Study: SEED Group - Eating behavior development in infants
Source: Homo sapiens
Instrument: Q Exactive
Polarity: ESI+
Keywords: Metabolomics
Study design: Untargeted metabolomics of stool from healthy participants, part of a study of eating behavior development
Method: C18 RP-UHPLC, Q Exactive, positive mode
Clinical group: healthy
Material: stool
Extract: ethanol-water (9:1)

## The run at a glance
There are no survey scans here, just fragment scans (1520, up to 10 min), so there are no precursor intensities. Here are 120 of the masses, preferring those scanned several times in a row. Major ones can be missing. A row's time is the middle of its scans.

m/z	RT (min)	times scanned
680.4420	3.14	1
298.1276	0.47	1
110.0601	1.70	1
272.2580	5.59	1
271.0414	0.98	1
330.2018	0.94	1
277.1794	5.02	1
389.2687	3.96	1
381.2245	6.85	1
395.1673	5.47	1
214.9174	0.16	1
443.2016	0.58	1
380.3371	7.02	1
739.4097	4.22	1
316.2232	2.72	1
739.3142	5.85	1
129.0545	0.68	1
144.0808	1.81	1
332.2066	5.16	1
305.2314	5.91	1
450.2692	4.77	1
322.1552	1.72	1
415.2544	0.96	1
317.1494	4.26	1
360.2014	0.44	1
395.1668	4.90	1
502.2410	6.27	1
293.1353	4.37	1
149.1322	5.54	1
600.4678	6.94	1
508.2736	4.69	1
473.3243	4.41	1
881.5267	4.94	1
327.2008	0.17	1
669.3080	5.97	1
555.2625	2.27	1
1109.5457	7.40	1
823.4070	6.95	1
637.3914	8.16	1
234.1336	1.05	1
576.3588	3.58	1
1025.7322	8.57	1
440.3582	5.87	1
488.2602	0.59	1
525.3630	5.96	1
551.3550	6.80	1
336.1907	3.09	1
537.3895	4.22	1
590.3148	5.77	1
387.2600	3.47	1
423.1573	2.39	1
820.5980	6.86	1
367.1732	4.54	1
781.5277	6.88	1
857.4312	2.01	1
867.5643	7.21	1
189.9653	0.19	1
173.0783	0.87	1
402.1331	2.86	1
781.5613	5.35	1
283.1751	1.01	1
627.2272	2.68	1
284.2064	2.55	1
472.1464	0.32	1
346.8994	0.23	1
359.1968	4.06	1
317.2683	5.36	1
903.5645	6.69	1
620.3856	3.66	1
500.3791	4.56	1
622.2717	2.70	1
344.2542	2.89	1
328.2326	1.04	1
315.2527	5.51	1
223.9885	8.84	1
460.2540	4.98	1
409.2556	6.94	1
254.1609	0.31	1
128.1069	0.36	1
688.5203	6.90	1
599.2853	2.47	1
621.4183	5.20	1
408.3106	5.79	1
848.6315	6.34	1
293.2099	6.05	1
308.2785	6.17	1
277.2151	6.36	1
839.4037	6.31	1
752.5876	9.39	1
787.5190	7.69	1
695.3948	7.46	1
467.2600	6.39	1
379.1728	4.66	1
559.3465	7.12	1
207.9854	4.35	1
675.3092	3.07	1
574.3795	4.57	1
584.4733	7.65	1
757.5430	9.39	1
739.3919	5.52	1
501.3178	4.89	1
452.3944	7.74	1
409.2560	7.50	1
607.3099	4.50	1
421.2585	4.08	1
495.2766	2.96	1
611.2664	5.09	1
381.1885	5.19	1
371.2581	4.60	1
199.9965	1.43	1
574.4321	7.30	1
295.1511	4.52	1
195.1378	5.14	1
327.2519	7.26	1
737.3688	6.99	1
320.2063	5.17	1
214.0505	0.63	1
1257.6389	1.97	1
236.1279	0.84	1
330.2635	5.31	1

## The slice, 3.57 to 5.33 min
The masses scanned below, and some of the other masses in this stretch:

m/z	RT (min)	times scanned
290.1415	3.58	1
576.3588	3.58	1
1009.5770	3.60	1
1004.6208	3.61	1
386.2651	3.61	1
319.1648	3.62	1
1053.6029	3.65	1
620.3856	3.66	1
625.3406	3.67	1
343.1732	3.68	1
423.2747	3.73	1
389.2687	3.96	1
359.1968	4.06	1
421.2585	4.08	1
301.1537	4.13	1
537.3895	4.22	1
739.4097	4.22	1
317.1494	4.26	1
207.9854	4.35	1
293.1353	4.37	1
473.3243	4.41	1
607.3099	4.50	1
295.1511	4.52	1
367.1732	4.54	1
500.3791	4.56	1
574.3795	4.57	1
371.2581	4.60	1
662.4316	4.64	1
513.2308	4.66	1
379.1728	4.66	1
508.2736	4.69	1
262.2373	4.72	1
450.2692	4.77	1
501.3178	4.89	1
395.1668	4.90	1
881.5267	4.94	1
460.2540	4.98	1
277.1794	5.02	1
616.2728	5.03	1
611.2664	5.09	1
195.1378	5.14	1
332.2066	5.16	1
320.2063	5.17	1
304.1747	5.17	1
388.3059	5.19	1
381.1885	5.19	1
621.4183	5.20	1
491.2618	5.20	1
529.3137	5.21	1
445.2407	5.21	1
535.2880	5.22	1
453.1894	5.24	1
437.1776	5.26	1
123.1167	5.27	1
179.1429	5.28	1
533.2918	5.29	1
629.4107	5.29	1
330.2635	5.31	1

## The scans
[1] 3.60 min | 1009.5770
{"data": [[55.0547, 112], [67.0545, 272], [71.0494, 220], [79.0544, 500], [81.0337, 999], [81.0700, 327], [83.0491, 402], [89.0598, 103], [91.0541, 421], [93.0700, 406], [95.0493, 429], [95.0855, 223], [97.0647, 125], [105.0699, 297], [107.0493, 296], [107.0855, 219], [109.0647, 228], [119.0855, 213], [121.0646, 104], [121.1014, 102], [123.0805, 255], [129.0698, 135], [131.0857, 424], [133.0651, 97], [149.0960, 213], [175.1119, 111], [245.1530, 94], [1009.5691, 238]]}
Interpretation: Likely OCCOCCOCCOCCOCCOCCOCCOCCOCCOCCOCCOCCOCCOCCOCCOCCOCCOCCOCCOCCOCCOCCO (C44H90O23, [M+Na]+). This ion alone may not settle the call. Confidence 0.70.
Peak assignments: 55.0547 C4H7+; 67.0545 C5H7+; 71.0494 C4H7O+; 79.0544 C6H7+; 81.0337 C5H5O+; 81.0700 C6H9+; 83.0491 C5H7O+; 89.0598 C4H9O2+ from *CCOCCO; 91.0541 C7H7+; 93.0700 C7H9+; 95.0493 C6H7O+; 95.0855 C7H11+; 97.0647 C6H9O+; 105.0699 C8H9+; 107.0493 C7H7O+; 107.0855 C8H11+; 109.0647 C7H9O+; 119.0855 C9H11+; 121.0646 C8H9O+; 121.1014 C9H13+; 123.0805 C8H11O+; 129.0698 C10H9+; 131.0857 C10H11+; 133.0651 C9H9O+; 149.0960 C10H13O+; 175.1119 C12H15O+; 245.1530 C16H21O2+; 1009.5691 C44H90NaO23+ (precursor)

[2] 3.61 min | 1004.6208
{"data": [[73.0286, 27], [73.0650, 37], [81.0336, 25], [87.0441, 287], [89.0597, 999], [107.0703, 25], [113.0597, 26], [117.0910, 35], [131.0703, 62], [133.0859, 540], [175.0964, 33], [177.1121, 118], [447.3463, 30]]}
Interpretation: Appears at about the same time as scan 1, and together they fit one molecule, C44H90O23, as [M+Na]+ there and [M+NH4]+ here. Likely OCCOCCOCCOCCOCCOCCOCCOCCOCCOCCOCCOCCOCCOCCOCCOCCOCCOCCOCCOCCOCCOCCO (C44H90O23, [M+NH4]+). Confidence 0.75.
Possible structures for C44H90O23 [M+NH4]+ (probability): 0.75 OCCOCCOCCOCCOCCOCCOCCOCCOCCOCCOCCOCCOCCOCCOCCOCCOCCOCCOCCOCCOCCOCCO; 0.25 something else
Peak assignments: 87.0441 C4H7O2+; 89.0597 C4H9O2+ from *CCOCCO; 131.0703 C6H11O3+; 177.1121 C8H17O4+ from *CCOCCOCCOCCO

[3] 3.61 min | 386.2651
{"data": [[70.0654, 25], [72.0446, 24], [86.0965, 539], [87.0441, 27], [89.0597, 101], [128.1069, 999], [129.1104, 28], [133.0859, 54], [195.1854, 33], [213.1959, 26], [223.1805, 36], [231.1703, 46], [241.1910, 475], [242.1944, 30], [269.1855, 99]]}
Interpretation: Ion C19H36N3O5+, likely [M+H]+ of C19H35N3O5; structure open. Confidence 0.74.
Peak assignments: 86.0965 C5H12N+; 128.1069 C7H14NO+; 231.1703 C11H23N2O3+; 241.1910 C13H25N2O2+; 269.1855 C14H25N2O3+

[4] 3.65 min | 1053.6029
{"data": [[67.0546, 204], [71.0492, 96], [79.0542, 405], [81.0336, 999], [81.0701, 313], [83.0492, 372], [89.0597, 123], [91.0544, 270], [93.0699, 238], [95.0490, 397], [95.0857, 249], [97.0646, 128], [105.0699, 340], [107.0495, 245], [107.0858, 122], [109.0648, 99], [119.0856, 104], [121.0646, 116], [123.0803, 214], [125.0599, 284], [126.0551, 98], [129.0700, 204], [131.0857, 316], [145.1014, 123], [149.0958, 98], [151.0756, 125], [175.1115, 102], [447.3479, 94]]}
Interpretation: Tentatively OCCOCCOCCOCCOCCOCCOCCOCCOCCOCCOCCOCCOCCOCCOCCOCCOCCOCCOCCOCCOCCOCCOCCO (C46H94O24, [M+Na]+). This ion alone may not settle the call. Confidence 0.60.
Peak assignments: 67.0546 C5H7+; 71.0492 C4H7O+; 79.0542 C6H7+; 81.0336 C5H5O+; 81.0701 C6H9+; 83.0492 C5H7O+; 89.0597 C4H9O2+; 91.0544 C7H7+; 93.0699 C7H9+; 95.0490 C6H7O+; 95.0857 C7H11+; 97.0646 C6H9O+; 105.0699 C8H9+; 107.0495 C7H7O+; 107.0858 C8H11+; 109.0648 C7H9O+; 119.0856 C9H11+; 121.0646 C8H9O+; 123.0803 C8H11O+; 125.0599 C7H9O2+; 129.0700 C10H9+; 131.0857 C10H11+; 145.1014 C11H13+; 149.0958 C10H13O+; 151.0756 C9H11O2+; 175.1115 C12H15O+; 447.3479 C28H47O4+

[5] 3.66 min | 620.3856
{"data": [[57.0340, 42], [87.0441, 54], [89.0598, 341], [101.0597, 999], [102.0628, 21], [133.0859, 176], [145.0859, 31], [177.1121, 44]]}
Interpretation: Tentatively CCOC(=O)CCOCCOCCOCCOCCOCCOCCOCCOCCOCCOCCOCCO (C27H54O14, [M+NH4]+). Confidence 0.52.
Possible structures for C27H54O14 [M+NH4]+ (probability): 0.52 CCOC(=O)CCOCCOCCOCCOCCOCCOCCOCCOCCOCCOCCOCCO; 0.03 CCC(=O)OCCOCCOCCOCCOCCOCCOCCOCCOCCOCCOCCOCCO (in silico); 0.45 something else
Peak assignments: 57.0340 C3H5O+; 87.0441 C4H7O2+; 89.0598 C4H9O2+; 101.0597 C5H9O2+; 177.1121 C8H17O4+

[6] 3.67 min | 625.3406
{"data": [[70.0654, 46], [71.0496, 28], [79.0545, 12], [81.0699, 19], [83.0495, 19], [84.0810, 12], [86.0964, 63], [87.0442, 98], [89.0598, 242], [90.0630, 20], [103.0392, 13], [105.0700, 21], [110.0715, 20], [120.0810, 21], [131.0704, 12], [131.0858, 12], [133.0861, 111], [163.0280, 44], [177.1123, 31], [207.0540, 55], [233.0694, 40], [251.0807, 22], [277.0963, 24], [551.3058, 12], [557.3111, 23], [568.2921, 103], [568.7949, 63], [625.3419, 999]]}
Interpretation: Comes out with scan 5, and together they fit one molecule, C27H54O14, as [M+NH4]+ there and [M+Na]+ here. From this scan alone: By mass alone: 131.0858 C10H11+, 120.0810 C8H10N+, 105.0700 C8H9+, 103.0392 C4H7O3+, 89.0598 C4H9O2+, 87.0442 C4H7O2+, 86.0964 C5H12N+, 83.0495 C5H7O+, 81.0699 C6H9+, 71.0496 C4H7O+, 70.0654 C4H8N+. Possible markers: 89.0598 (polyethylene glycol unit), 86.0964 (leucine or isoleucine immonium), 70.0654 (proline immonium). No formula scored well. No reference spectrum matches.

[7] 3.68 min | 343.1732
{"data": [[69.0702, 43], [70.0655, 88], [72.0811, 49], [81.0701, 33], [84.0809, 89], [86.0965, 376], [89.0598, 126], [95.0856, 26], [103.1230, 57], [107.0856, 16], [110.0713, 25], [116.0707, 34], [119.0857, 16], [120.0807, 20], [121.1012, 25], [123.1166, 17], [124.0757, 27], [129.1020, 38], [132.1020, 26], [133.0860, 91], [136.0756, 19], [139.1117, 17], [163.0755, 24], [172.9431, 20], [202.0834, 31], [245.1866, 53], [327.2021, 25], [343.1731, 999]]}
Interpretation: By mass alone: 132.1020 C6H14NO2+, 124.0757 C7H10NO+, 121.1012 C9H13+, 120.0807 C8H10N+, 116.0707 C5H10NO2+, 110.0713 C5H8N3+, 103.1230 C5H15N2+, 95.0856 C7H11+, 89.0598 C4H9O2+, 86.0965 C5H12N+, 84.0809 C5H10N+, 81.0701 C6H9+, 72.0811 C4H10N+, 70.0655 C4H8N+, 69.0702 C5H9+. Possible markers: 89.0598 (polyethylene glycol unit), 86.0965 (leucine or isoleucine immonium), 84.0809 (lysine or pipecolate immonium). No formula scored well. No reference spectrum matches.

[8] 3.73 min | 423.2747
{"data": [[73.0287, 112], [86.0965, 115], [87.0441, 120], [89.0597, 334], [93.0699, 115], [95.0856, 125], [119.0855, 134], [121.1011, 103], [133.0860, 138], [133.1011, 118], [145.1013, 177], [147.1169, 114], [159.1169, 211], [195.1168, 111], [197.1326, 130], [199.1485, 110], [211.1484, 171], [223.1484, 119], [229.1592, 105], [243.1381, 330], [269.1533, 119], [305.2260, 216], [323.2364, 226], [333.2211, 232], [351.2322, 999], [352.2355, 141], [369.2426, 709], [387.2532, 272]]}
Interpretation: Mass differences fit 2 H2O to 387.2532, 3 H2O to 369.2426. By mass alone: 159.1169 C12H15+, 147.1169 C11H15+, 145.1013 C11H13+, 121.1011 C9H13+, 119.0855 C9H11+, 95.0856 C7H11+, 93.0699 C7H9+, 89.0597 C4H9O2+, 87.0441 C4H7O2+, 86.0965 C5H12N+, 73.0287 C3H5O2+. Possible markers: 89.0597 (polyethylene glycol unit). No formula scored well. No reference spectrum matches.

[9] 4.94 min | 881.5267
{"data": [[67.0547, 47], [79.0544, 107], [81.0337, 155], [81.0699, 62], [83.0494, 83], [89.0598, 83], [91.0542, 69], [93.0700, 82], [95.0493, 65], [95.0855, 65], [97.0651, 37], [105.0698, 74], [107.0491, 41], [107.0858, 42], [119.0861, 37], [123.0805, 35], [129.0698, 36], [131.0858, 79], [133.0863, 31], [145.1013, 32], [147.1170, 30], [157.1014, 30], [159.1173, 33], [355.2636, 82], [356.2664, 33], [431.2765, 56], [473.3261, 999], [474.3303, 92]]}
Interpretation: By mass alone: 131.0858 C10H11+, 105.0698 C8H9+, 95.0855 C7H11+, 95.0493 C6H7O+, 93.0700 C7H9+, 91.0542 C7H7+, 89.0598 C4H9O2+, 83.0494 C5H7O+, 81.0699 C6H9+, 81.0337 C5H5O+, 79.0544 C6H7+. No formula scored well. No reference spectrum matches.

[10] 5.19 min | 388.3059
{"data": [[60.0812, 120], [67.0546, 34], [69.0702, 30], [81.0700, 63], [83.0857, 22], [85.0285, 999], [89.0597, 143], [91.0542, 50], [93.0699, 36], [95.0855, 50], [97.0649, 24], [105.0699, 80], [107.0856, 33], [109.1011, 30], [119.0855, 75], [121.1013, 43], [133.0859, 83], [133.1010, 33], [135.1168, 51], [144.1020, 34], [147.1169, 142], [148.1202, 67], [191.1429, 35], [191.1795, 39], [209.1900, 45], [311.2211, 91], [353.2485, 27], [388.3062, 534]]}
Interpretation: Level 3: CAR 14:0;O | C21H41NO5 | [M+H]+.
Peak assignments: 60.0812 C3H10N+; 81.0700 C6H9+; 85.0285 C4H5O2+; 91.0542 C7H7+; 95.0855 C7H11+; 105.0699 C8H9+; 119.0855 C9H11+; 121.1013 C9H13+; 135.1168 C10H15+; 147.1169 C11H15+; 209.1900 C14H25O+; 311.2211 C18H31O4+; 388.3062 C21H42NO5+ (precursor)

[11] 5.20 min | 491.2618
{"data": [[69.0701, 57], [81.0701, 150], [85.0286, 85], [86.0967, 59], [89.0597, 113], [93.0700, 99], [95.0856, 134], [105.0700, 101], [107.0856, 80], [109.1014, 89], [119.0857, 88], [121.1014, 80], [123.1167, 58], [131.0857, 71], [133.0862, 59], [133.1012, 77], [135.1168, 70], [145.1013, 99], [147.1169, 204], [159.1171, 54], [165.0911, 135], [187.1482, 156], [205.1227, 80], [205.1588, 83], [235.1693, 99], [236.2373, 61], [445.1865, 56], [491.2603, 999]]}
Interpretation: By mass alone: 159.1171 C12H15+, 147.1169 C11H15+, 145.1013 C11H13+, 135.1168 C10H15+, 131.0857 C10H11+, 123.1167 C9H15+, 121.1014 C9H13+, 119.0857 C9H11+, 109.1014 C8H13+, 107.0856 C8H11+, 105.0700 C8H9+, 95.0856 C7H11+, 93.0700 C7H9+, 89.0597 C4H9O2+, 86.0967 C5H12N+, 85.0286 C4H5O2+, 81.0701 C6H9+, 69.0701 C5H9+. Possible markers: 89.0597 (polyethylene glycol unit), 86.0967 (leucine or isoleucine immonium). No formula scored well. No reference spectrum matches.

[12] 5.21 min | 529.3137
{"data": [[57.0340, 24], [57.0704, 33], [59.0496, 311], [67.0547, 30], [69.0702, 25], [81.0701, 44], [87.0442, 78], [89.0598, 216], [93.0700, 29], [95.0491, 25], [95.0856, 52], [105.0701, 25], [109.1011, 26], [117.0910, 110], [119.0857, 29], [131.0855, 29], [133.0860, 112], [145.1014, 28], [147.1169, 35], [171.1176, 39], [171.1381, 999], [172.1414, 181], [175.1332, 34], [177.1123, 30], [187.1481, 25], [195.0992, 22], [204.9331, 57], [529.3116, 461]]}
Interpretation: By mass alone: 171.1381 C10H19O2+, 95.0856 C7H11+, 89.0598 C4H9O2+, 87.0442 C4H7O2+, 59.0496 C3H7O+. Possible markers: 89.0598 (polyethylene glycol unit). Candidate ion formulas, none certain: C31H45O7+, score 0.15. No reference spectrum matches.

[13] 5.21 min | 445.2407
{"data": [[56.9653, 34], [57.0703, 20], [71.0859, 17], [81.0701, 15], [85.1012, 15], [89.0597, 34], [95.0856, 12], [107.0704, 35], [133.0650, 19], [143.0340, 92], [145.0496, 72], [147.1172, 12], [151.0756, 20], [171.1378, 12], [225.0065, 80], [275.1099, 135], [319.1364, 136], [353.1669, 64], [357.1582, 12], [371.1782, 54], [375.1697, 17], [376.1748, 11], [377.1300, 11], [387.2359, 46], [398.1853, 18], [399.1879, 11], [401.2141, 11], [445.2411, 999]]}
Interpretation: Tentatively CCCCCCCC(=O)OCCOCCOCCOCCOCCOCC(=O)O or a related isomer (C20H38O9, [M+Na]+). Confidence 0.51.
Possible structures for C20H38O9 [M+Na]+ (probability): 0.34 CCCCCCCC(=O)OCCOCCOCCOCCOCCOCC(=O)O; 0.11 CCCCC(CC)C(=O)OCCOCCOCCOCCOCCOCC(=O)O; 0.55 something else
Peak assignments: 57.0703 C4H9+; 71.0859 C5H11+; 81.0701 C6H9+; 85.1012 C6H13+; 89.0597 C4H9O2+; 95.0856 C7H11+; 107.0704 C4H11O3+; 133.0650 C9H9O+; 143.0340 C6H7O4+; 145.0496 C6H9O4+; 147.1172 C11H15+; 151.0756 C9H11O2+; 171.1378 C10H19O2+; 275.1099 C10H20NaO7+; 319.1364 C12H24NaO8+; 401.2141 C18H34NaO8+; 445.2411 C20H38NaO9+ (precursor)

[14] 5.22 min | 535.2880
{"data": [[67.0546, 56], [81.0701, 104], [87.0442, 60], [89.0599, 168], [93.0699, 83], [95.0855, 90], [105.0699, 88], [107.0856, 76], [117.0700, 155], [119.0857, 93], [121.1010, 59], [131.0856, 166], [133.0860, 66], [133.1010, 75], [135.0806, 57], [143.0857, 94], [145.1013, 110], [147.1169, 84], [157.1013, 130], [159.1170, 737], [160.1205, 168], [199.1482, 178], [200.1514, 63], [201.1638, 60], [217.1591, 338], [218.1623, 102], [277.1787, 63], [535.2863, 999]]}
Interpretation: By mass alone: 159.1170 C12H15+, 157.1013 C12H13+, 147.1169 C11H15+, 145.1013 C11H13+, 143.0857 C11H11+, 135.0806 C9H11O+, 131.0856 C10H11+, 121.1010 C9H13+, 119.0857 C9H11+, 117.0700 C9H9+, 107.0856 C8H11+, 105.0699 C8H9+, 95.0855 C7H11+, 93.0699 C7H9+, 89.0599 C4H9O2+, 87.0442 C4H7O2+, 81.0701 C6H9+, 67.0546 C5H7+. Possible markers: 89.0599 (polyethylene glycol unit). No formula scored well. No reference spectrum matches.

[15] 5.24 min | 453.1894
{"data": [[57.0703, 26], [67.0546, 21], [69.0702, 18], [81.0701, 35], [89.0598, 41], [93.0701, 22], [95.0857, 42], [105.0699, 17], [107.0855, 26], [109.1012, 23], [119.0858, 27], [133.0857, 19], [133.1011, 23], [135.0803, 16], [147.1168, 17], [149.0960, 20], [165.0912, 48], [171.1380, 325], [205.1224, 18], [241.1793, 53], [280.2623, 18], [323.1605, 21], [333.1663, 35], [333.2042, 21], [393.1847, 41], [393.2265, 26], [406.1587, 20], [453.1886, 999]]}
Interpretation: Ion C24H30NaO7+, likely [M+Na]+ of C24H30O7; structure open. This ion alone may not settle the call. Confidence 0.84.
Peak assignments: 57.0703 C4H9+; 67.0546 C5H7+; 69.0702 C5H9+; 81.0701 C6H9+; 93.0701 C7H9+; 95.0857 C7H11+; 105.0699 C8H9+; 107.0855 C8H11+; 109.1012 C8H13+; 119.0858 C9H11+; 135.0803 C9H11O+; 147.1168 C11H15+; 149.0960 C10H13O+; 165.0912 C10H13O2+; 171.1380 C10H19O2+; 205.1224 C13H17O2+; 241.1793 C14H25O3+; 323.1605 C19H24NaO3+; 333.1663 C17H26NaO5+; 453.1886 C24H30NaO7+ (precursor)

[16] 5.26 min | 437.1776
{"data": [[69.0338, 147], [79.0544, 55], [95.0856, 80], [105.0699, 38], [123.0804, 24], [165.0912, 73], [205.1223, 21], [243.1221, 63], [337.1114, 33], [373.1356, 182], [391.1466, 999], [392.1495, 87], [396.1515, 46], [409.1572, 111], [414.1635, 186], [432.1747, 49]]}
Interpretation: By mass alone: 95.0856 C7H11+, 79.0544 C6H7+, 69.0338 C4H5O+. No formula scored well. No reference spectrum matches.

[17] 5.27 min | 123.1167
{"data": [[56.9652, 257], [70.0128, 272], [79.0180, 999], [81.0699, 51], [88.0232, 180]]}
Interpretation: Tentative composition C9H15+. Much of the strong signal is not assigned to this ion.

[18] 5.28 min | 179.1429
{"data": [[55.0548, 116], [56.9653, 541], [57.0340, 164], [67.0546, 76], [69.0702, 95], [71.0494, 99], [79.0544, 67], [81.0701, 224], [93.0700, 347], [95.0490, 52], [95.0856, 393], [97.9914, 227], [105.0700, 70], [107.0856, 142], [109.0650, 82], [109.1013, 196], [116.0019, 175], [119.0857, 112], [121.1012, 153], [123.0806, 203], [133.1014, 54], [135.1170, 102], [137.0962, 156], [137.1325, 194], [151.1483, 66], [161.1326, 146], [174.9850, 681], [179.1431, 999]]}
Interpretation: Ion formula C12H19O+; adduct and structure open. Confidence 1.00.
Peak assignments: 55.0548 C4H7+; 57.0340 C3H5O+; 67.0546 C5H7+; 69.0702 C5H9+; 71.0494 C4H7O+; 79.0544 C6H7+; 81.0701 C6H9+; 93.0700 C7H9+; 95.0490 C6H7O+; 95.0856 C7H11+; 105.0700 C8H9+; 107.0856 C8H11+; 109.0650 C7H9O+; 109.1013 C8H13+; 119.0857 C9H11+; 121.1012 C9H13+; 123.0806 C8H11O+; 135.1170 C10H15+; 137.0962 C9H13O+; 137.1325 C10H17+; 151.1483 C11H19+; 161.1326 C12H17+; 179.1431 C12H19O+ (precursor)

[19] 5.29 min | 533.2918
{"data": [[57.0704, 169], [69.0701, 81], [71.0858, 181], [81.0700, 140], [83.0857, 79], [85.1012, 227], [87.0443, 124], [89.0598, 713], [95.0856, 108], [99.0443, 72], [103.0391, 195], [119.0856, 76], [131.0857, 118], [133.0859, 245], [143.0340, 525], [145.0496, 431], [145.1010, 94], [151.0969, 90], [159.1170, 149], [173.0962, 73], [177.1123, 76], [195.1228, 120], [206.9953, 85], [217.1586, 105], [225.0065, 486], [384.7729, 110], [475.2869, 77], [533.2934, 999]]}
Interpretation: Ion C24H46NaO11+, likely [M+Na]+ of C24H46O11; structure open. A better scan would help confirm this. Confidence 0.73.
Possible structures for C24H46O11 [M+Na]+ (probability): 0.36 CCCCCCCC(=O)OCCOCCOCCOCCOCCOCCOCCOCC(=O)O; 0.09 CCCCC(CC)C(=O)OCCOCCOCCOCCOCCOCCOCCOCC(=O)O; 0.55 something else
Peak assignments: 57.0704 C4H9+; 69.0701 C5H9+; 71.0858 C5H11+; 81.0700 C6H9+; 83.0857 C6H11+; 85.1012 C6H13+; 87.0443 C4H7O2+; 89.0598 C4H9O2+; 95.0856 C7H11+; 99.0443 C5H7O2+; 103.0391 C4H7O3+; 119.0856 C9H11+; 131.0857 C10H11+; 143.0340 C6H7O4+; 145.0496 C6H9O4+; 145.1010 C11H13+; 151.0969 C6H15O4+; 159.1170 C12H15+; 173.0962 C12H13O+; 177.1123 C8H17O4+; 195.1228 C8H19O5+; 217.1586 C15H21O+; 475.2869 C22H44NaO9+; 533.2934 C24H46NaO11+ (precursor)

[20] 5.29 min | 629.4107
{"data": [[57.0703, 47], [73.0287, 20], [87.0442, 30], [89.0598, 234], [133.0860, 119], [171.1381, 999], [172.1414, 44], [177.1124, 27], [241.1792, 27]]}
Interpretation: Tentatively CCCCCCCC(=O)OCCOCCOCCOCCOCCOCCOCCOCCOCCOCCOCCO (C30H60O13, [M+H]+). Confidence 0.67. Class: Fatty Acyls.
Possible structures for C30H60O13 [M+H]+ (probability): 0.67 CCCCCCCC(=O)OCCOCCOCCOCCOCCOCCOCCOCCOCCOCCOCCO; 0.07 CCCCC(CC)C(=O)OCCOCCOCCOCCOCCOCCOCCOCCOCCOCCOCCO; 0.26 something else
Peak assignments: 57.0703 C4H9+; 89.0598 C4H9O2+; 171.1381 C10H19O2+

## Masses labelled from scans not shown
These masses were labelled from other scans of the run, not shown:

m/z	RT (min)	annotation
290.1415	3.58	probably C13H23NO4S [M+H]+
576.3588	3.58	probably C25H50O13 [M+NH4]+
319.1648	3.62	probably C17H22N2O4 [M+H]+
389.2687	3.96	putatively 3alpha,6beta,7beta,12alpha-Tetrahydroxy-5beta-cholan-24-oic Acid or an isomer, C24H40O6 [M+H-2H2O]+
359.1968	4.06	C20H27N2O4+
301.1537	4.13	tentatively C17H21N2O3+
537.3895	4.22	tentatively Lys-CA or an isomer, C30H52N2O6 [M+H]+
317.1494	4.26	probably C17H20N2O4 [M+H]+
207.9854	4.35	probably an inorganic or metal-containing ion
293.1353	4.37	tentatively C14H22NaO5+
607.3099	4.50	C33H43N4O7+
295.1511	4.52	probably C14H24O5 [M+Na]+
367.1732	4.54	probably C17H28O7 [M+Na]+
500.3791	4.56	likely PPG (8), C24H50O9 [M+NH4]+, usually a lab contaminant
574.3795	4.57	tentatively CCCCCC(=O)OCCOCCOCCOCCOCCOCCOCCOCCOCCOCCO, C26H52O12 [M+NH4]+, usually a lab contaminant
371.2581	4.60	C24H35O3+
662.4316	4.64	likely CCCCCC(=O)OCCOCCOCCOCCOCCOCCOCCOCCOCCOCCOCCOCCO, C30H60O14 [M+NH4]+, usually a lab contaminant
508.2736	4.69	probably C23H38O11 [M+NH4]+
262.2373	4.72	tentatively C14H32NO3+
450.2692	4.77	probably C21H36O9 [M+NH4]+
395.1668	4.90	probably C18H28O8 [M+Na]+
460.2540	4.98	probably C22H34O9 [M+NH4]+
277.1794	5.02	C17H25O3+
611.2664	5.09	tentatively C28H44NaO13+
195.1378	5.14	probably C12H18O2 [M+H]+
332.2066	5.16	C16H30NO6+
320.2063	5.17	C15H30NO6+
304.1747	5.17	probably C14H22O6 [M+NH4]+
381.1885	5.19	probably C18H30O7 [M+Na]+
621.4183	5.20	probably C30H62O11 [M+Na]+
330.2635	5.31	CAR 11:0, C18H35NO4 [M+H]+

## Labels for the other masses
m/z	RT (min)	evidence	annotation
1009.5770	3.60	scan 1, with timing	probably [M+Na]+ of the molecule that gives 1004.6208 (C44H90O23), usually a lab contaminant
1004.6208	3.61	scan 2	likely OCCOCCOCCOCCOCCOCCOCCOCCOCCOCCOCCOCCOCCOCCOCCOCCOCCOCCOCCOCCOCCOCCO, C44H90O23 [M+NH4]+, usually a lab contaminant
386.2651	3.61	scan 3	probably C19H35N3O5 [M+H]+
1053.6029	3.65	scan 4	tentatively OCCOCCOCCOCCOCCOCCOCCOCCOCCOCCOCCOCCOCCOCCOCCOCCOCCOCCOCCOCCOCCOCCOCCO, C46H94O24 [M+Na]+, usually a lab contaminant
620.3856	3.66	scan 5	tentatively CCOC(=O)CCOCCOCCOCCOCCOCCOCCOCCOCCOCCOCCOCCO, C27H54O14 [M+NH4]+, usually a lab contaminant
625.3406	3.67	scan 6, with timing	probably [M+Na]+ of the molecule that gives 620.3856 (tentatively CCOC(=O)CCOCCOCCOCCOCCOCCOCCOCCOCCOCCOCCOCCO), usually a lab contaminant
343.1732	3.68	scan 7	no label
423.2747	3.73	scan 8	no label
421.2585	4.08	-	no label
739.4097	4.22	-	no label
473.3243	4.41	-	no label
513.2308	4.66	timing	probably [M+Na]+ of the molecule that gives 508.2736 (C23H38O11)
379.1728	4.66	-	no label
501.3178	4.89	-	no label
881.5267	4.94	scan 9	no label
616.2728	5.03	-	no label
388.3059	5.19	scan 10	CAR 14:0;O, C21H41NO5 [M+H]+
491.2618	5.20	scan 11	no label
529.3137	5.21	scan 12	no label
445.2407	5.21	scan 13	tentatively CCCCCCCC(=O)OCCOCCOCCOCCOCCOCC(=O)O or an isomer, C20H38O9 [M+Na]+, usually a lab contaminant
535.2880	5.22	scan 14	no label
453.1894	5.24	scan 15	probably C24H30O7 [M+Na]+
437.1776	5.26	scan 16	no label
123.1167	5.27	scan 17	tentatively C9H15+ (the spectrum may be mixed)
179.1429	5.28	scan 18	C12H19O+
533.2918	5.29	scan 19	probably C24H46O11 [M+Na]+
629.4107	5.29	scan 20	tentatively CCCCCCCC(=O)OCCOCCOCCOCCOCCOCCOCCOCCOCCOCCOCCO, C30H60O13 [M+H]+, usually a lab contaminant

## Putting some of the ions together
- At 3.61 min, 2 masses probably come from one molecule, likely OCCOCCOCCOCCOCCOCCOCCOCCOCCOCCOCCOCCOCCOCCOCCOCCOCCOCCOCCOCCOCCOCCO (C44H90O23), usually a lab contaminant: 1004.6208 [M+NH4]+ and 1009.5770 [M+Na]+.
- At 3.66 min, 2 masses probably come from one molecule, tentatively CCOC(=O)CCOCCOCCOCCOCCOCCOCCOCCOCCOCCOCCOCCO (C27H54O14), usually a lab contaminant: 620.3856 [M+NH4]+ and 625.3406 [M+Na]+.
- At 4.69 min, 2 masses probably come from one molecule, C23H38O11: 508.2736 [M+NH4]+ and 513.2308 [M+Na]+.